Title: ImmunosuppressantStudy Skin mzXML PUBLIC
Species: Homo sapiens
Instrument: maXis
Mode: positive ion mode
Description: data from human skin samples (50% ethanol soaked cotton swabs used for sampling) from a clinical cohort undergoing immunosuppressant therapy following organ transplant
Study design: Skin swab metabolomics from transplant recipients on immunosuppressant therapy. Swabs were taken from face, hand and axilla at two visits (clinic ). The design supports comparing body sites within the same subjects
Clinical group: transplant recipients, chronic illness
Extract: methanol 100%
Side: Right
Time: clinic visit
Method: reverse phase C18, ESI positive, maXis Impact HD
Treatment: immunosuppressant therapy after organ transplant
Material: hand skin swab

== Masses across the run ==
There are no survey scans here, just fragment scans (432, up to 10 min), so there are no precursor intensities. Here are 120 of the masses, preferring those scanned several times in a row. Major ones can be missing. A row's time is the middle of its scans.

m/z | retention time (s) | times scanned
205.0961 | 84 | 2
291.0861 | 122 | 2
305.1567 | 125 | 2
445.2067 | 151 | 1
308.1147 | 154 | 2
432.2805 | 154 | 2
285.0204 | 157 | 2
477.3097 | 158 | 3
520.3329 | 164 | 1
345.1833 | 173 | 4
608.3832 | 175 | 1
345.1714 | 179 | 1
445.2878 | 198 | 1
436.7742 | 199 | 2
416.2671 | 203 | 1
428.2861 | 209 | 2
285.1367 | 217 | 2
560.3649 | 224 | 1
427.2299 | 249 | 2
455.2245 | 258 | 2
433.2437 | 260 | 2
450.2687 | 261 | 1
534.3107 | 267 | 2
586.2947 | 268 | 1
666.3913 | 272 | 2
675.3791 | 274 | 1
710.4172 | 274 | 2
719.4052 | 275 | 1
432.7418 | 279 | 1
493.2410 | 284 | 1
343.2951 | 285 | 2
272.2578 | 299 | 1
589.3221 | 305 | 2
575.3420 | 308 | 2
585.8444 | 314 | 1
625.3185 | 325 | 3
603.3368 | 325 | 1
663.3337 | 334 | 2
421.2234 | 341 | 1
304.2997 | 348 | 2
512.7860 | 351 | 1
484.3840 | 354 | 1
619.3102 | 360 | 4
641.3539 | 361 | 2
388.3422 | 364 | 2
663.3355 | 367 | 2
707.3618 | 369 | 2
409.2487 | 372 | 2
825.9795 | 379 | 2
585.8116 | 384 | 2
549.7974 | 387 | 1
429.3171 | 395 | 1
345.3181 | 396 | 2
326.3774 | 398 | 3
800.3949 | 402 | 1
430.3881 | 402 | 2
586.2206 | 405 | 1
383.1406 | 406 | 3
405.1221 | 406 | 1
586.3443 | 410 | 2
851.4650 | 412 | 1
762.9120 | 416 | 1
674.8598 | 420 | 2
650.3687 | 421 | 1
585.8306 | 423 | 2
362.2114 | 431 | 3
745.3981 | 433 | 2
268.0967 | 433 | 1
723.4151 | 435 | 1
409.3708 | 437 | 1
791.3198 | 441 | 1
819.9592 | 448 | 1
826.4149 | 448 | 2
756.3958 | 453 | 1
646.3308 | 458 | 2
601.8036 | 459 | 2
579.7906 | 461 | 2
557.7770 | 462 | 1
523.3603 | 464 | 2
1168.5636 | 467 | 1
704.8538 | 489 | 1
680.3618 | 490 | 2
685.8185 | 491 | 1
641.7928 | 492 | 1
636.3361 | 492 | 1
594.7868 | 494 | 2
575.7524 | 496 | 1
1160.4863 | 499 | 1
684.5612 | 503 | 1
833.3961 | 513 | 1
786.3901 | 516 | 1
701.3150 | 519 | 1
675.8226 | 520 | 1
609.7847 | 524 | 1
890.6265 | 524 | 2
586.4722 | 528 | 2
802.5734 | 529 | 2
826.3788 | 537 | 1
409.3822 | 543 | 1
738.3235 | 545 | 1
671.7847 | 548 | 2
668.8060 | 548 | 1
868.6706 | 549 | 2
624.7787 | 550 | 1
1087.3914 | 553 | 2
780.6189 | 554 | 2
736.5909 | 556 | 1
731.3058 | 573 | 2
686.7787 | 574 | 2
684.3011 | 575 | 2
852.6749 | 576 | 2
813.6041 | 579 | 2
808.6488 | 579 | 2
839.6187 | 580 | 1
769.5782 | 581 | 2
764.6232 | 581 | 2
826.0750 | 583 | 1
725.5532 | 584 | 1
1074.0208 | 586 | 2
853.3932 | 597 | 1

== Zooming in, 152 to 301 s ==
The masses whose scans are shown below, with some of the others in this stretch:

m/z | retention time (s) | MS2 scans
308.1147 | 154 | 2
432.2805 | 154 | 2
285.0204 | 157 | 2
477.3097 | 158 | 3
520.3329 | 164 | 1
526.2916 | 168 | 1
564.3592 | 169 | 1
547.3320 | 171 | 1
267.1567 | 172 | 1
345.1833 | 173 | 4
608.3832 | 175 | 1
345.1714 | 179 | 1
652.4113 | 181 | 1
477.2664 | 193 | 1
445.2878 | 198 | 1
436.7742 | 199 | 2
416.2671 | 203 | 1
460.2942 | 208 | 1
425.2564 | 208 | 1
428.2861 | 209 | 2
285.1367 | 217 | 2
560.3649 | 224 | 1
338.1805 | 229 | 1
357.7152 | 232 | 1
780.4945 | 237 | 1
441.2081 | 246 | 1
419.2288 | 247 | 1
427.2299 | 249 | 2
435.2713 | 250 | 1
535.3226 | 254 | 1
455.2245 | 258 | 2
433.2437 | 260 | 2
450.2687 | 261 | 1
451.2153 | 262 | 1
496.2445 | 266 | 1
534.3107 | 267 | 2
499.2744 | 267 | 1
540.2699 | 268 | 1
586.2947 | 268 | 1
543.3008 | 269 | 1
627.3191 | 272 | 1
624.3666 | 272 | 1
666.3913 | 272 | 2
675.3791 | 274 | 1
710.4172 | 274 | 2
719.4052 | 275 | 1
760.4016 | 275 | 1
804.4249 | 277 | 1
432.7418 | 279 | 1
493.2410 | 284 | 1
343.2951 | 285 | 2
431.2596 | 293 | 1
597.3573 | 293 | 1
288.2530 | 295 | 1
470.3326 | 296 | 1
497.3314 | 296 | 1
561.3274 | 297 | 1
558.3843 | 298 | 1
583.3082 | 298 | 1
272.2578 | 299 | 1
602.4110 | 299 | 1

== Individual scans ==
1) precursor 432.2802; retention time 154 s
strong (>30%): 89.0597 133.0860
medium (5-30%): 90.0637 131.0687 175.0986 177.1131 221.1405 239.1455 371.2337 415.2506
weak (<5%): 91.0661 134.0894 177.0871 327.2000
Likely Nonaethylene glycol, OCCOCCOCCOCCOCCOCCOCCOCCOCCO (C18H38O10, [M+NH4]+). Class: Organooxygen compounds.
Candidates for C18H38O10 [M+NH4]+, with the chance of each:
- 0.84 Nonaethylene glycol, OCCOCCOCCOCCOCCOCCOCCOCCOCCO
- 0.16 other
Peak assignments:
- 89.0597 C4H9O2+ (*CCOCCO)
- 221.1405 C13H19NO2+•

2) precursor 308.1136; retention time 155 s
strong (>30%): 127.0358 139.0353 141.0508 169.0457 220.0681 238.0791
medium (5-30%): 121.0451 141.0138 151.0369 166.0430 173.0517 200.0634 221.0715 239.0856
Formula: undetermined. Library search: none.

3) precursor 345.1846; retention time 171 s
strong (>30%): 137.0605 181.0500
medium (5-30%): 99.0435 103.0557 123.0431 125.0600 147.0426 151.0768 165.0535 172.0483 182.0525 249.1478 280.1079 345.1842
Formula: undetermined. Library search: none.

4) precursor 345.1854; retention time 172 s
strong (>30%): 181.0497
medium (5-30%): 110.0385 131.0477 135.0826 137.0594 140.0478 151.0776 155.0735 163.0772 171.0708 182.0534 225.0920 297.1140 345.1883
Formula: undetermined. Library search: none.

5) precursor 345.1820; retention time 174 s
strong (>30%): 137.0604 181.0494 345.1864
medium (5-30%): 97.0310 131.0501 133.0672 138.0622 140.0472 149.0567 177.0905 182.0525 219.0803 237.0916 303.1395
Ion C19H25N2O4+, likely [M+H]+ of C19H24N2O4; structure open. A better scan would help confirm this.
Peak assignments:
- 131.0501 C9H7O+
- 137.0604 C8H9O2+
- 140.0472 C7H8O3+•
- 149.0567 C4H9N2O4+ (loss of C15H16)
- 177.0905 C11H13O2+ (loss of C8H12N2O2)
- 181.0494 C9H9O4+ (loss of C10H16N2)
- 219.0803 C16H11O+
- 237.0916 C16H13O2+

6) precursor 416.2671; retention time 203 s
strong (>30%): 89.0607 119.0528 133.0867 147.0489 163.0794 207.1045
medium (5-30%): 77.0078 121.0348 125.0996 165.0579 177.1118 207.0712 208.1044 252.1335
By mass alone: 89.0607 C4H9O2+. Formula: undetermined. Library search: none.

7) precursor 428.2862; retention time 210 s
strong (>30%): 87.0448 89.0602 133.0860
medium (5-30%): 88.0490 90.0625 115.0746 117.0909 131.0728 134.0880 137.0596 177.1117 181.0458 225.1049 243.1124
Ion C19H42NO9+, likely [M+NH4]+ of C19H38O9; structure open.
Candidates for C19H38O9 [M+NH4]+, with the chance of each:
- 0.33 C=CCOCCOCCOCCOCCOCCOCCOCCOCCO
- 0.14 CC(C)(C)OC(=O)CCOCCOCCOCCOCCOCCOCCO
- 0.08 C=C(C)OCCOCCOCCOCCOCCOCCOCCOCCO
- 0.04 OCCOCCOCCOCCOCCOCCOCCOC1CCCCO1
- 0.03 COC(=O)CCOCCOCCOCCOCCOCCOCCOC(C)C
- 0.38 other
Peak assignments:
- 87.0448 C4H7O2+
- 89.0602 C4H9O2+
- 115.0746 C6H11O2+
- 117.0909 C6H13O2+
- 137.0596 C8H9O2+

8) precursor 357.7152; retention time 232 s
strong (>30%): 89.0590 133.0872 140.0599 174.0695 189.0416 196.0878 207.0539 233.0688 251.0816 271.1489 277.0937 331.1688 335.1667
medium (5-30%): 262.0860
By mass alone: 89.0590 C4H9O2+. Formula: undetermined. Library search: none.

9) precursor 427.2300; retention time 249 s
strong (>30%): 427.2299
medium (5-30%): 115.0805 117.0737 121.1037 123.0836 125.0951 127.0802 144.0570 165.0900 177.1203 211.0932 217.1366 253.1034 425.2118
Composition C20H36NaO8+; not identified further. This ion alone may not settle the call.

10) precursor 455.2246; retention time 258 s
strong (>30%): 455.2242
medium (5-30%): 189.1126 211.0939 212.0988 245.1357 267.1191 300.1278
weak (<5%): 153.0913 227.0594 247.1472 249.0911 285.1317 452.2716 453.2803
Ion formula probably C21H36NaO9+.
Peak assignments:
- 153.0913 C9H13O2+
- 189.1126 C9H17O4+
- 211.0939 C9H16NaO4+
- 245.1357 C10H22NaO5+
- 249.0911 C17H13O2+
- 267.1191 C12H20NaO5+ (loss of C9H16O4)
- 455.2242 precursor

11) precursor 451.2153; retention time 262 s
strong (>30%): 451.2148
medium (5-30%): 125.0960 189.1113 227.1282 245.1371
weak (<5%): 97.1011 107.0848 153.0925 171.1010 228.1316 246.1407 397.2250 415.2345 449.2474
By mass alone: 107.0848 C8H11+, 97.1011 C7H13+. Formula: undetermined. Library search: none.

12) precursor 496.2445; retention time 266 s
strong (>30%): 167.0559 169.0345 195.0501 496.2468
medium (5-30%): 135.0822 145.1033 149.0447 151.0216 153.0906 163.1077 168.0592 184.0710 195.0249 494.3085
By mass alone: 163.1077 C6H15N2O3+. Formula: undetermined. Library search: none.

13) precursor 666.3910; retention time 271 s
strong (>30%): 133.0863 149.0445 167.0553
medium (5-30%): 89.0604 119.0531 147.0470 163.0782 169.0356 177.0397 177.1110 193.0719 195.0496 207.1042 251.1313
By mass alone: 89.0604 C4H9O2+. Formula: undetermined. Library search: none.

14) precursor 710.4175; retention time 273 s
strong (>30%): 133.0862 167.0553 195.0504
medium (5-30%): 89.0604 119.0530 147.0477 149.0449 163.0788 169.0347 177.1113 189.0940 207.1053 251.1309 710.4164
By mass alone: 89.0604 C4H9O2+. Formula: undetermined. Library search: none.

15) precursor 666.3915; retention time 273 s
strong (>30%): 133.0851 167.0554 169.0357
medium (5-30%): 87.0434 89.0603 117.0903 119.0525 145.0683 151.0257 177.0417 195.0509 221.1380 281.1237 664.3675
By mass alone: 89.0603 C4H9O2+, 87.0434 C4H7O2+. Formula: undetermined. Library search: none.

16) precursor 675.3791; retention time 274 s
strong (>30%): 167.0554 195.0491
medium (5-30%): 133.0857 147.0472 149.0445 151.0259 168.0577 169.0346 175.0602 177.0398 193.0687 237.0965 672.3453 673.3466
Ion formula probably C30H59O16+. This spectrum alone may not be enough to confirm it.
Peak assignments:
- 149.0445 C5H9O5+
- 167.0554 C5H11O6+
- 169.0346 C4H9O7+
- 175.0602 C7H11O5+
- 177.0398 C6H9O6+
- 195.0491 C6H11O7+
- 237.0965 C9H17O7+

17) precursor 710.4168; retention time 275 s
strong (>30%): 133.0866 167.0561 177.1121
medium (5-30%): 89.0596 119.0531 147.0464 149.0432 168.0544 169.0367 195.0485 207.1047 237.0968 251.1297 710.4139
By mass alone: 89.0596 C4H9O2+. Formula: undetermined. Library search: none.

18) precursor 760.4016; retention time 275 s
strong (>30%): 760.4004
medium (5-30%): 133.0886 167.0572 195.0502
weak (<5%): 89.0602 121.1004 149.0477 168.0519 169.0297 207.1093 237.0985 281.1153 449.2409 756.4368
By mass alone: 121.1004 C9H13+, 89.0602 C4H9O2+. Formula: undetermined. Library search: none.

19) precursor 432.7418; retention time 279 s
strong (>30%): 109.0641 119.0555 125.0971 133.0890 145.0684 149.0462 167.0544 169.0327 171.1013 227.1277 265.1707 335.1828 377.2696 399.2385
By mass alone: 125.0971 C8H13O+. Formula: undetermined. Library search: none.

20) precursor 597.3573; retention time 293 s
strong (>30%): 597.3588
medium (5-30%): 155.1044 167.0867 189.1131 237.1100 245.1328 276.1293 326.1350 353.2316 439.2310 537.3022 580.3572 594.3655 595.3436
By mass alone: 167.0867 C13H11+. Formula: undetermined. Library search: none.

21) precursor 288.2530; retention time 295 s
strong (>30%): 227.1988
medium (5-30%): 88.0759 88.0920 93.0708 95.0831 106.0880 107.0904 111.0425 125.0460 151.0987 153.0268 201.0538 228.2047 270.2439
Ion formula probably C16H34NO3+. This spectrum alone may not be enough to confirm it.

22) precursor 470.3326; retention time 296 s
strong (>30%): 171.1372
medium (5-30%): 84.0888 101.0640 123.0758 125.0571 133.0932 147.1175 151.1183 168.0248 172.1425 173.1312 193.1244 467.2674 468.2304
By mass alone: 147.1175 C11H15+. Formula: undetermined. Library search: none.

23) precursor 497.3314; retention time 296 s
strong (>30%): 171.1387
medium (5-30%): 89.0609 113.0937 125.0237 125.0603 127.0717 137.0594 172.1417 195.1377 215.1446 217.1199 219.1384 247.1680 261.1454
By mass alone: 171.1387 C10H19O2+, 125.0603 C7H9O2+, 125.0237 C6H5O3+. Formula: undetermined. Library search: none.

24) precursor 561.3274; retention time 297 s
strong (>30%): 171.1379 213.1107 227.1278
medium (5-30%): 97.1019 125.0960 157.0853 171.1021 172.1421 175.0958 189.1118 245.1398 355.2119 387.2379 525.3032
Ion formula probably C28H49O11+.
Peak assignments:
- 97.1019 C7H13+
- 125.0960 C8H13O+
- 157.0853 C8H13O3+
- 171.1021 C9H15O3+
- 171.1379 C10H19O2+
- 175.0958 C8H15O4+
- 189.1118 C9H17O4+
- 227.1278 C12H19O4+
- 245.1398 C12H21O5+
- 355.2119 C19H31O6+
- 387.2379 C20H35O7+ (loss of C8H14O4)
- 525.3032 C28H45O9+ (loss of 2 H2O)

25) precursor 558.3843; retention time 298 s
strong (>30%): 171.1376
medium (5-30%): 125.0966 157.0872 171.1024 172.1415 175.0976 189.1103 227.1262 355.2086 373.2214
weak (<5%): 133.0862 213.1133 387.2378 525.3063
Tentatively CCCCCCCC(=O)OCCOCCOCCOCCOCCOCCOCCOCCOCCO or a related isomer (C26H52O11, [M+NH4]+).
Candidates for C26H52O11 [M+NH4]+, with the chance of each:
- 0.41 CCCCCCCC(=O)OCCOCCOCCOCCOCCOCCOCCOCCOCCO
- 0.18 CCCCC(CC)C(=O)OCCOCCOCCOCCOCCOCCOCCOCCOCCO
- 0.41 other
Peak assignments:
- 125.0966 C8H13O+
- 171.1024 C9H15O3+
- 171.1376 C10H19O2+
- 175.0976 C8H15O4+
- 213.1133 C11H17O4+

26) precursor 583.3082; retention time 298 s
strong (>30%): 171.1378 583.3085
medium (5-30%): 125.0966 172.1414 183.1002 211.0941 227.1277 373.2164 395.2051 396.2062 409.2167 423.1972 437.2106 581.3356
Ion formula probably C28H48NaO11+.
Peak assignments:
- 125.0966 C8H13O+
- 171.1378 C10H19O2+
- 183.1002 C8H16NaO3+
- 211.0941 C9H16NaO4+
- 227.1277 C12H19O4+
- 423.1972 C20H32NaO8+ (loss of C8H16O3)
- 583.3085 precursor

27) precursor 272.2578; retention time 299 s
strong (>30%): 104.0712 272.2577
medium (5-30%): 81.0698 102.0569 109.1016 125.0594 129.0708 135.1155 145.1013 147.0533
Ion C16H34NO2+, likely [M+H]+ of C16H33NO2; structure open.
Candidates for C16H33NO2 [M+H]+, with the chance of each:
- 0.15 2-(Dodecyldimethylammonio)acetate, CCCCCCCCCCCC[N+](C)(C)CC(=O)[O-]
- 0.85 other
Peak assignments:
- 81.0698 C6H9+
- 104.0712 C4H10NO2+ (loss of C12H24)
- 109.1016 C8H13+
- 272.2577 precursor

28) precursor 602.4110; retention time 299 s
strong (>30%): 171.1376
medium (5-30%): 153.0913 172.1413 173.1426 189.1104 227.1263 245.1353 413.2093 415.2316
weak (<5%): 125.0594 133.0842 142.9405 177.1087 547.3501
Ion formula probably C28H60NO12+.
Candidates for C28H56O12 [M+NH4]+, with the chance of each:
- 0.13 CCCCCCCC(=O)OCCOCCOCCOCCOCCOCCOCCOCCOCCOCCO
- 0.87 other
Peak assignments:
- 125.0594 C7H9O2+
- 153.0913 C9H13O2+
- 171.1376 C10H19O2+

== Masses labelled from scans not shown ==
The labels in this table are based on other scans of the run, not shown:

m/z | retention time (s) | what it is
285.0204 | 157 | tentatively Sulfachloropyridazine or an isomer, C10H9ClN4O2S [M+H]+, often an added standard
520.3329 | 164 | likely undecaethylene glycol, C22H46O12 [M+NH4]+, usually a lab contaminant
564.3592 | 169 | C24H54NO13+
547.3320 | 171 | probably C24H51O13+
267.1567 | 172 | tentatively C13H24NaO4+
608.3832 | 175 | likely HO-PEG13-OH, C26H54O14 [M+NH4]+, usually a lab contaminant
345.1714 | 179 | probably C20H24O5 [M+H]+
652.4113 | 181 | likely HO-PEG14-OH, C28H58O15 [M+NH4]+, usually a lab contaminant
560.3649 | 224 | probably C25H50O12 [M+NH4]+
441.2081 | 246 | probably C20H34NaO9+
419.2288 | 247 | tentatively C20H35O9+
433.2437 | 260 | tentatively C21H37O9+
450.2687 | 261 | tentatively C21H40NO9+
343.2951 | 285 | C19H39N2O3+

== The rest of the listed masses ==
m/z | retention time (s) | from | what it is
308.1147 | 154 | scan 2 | unknown
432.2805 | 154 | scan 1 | likely Nonaethylene glycol, C18H38O10 [M+NH4]+, usually a lab contaminant
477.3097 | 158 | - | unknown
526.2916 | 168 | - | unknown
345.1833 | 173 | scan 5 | probably C19H24N2O4 [M+H]+
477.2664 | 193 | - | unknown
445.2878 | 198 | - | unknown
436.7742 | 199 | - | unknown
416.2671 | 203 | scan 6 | unknown
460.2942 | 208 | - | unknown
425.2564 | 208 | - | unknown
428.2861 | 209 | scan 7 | probably C19H38O9 [M+NH4]+
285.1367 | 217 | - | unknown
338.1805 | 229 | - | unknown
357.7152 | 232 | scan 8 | unknown
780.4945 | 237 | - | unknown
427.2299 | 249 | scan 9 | probably C20H36NaO8+
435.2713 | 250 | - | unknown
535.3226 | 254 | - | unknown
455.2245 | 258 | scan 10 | tentatively C21H36NaO9+
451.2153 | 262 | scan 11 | unknown
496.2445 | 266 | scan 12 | unknown
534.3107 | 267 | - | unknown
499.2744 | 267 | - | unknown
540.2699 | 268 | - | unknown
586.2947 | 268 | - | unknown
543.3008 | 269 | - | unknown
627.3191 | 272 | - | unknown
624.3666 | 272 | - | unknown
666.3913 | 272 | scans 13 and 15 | unknown
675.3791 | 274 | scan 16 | tentatively C30H59O16+
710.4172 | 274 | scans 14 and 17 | unknown
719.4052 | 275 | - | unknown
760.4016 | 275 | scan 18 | unknown
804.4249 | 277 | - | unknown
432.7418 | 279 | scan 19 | unknown
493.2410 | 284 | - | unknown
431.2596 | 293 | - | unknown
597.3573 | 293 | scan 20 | unknown
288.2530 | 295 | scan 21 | tentatively C16H34NO3+
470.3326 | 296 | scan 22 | unknown
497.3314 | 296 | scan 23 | unknown
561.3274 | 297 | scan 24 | tentatively C28H49O11+
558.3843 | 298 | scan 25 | tentatively CCCCCCCC(=O)OCCOCCOCCOCCOCCOCCOCCOCCOCCO or an isomer, C26H52O11 [M+NH4]+, usually a lab contaminant
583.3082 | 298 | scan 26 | tentatively C28H48NaO11+
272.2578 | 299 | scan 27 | probably C16H33NO2 [M+H]+
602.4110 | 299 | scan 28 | tentatively C28H60NO12+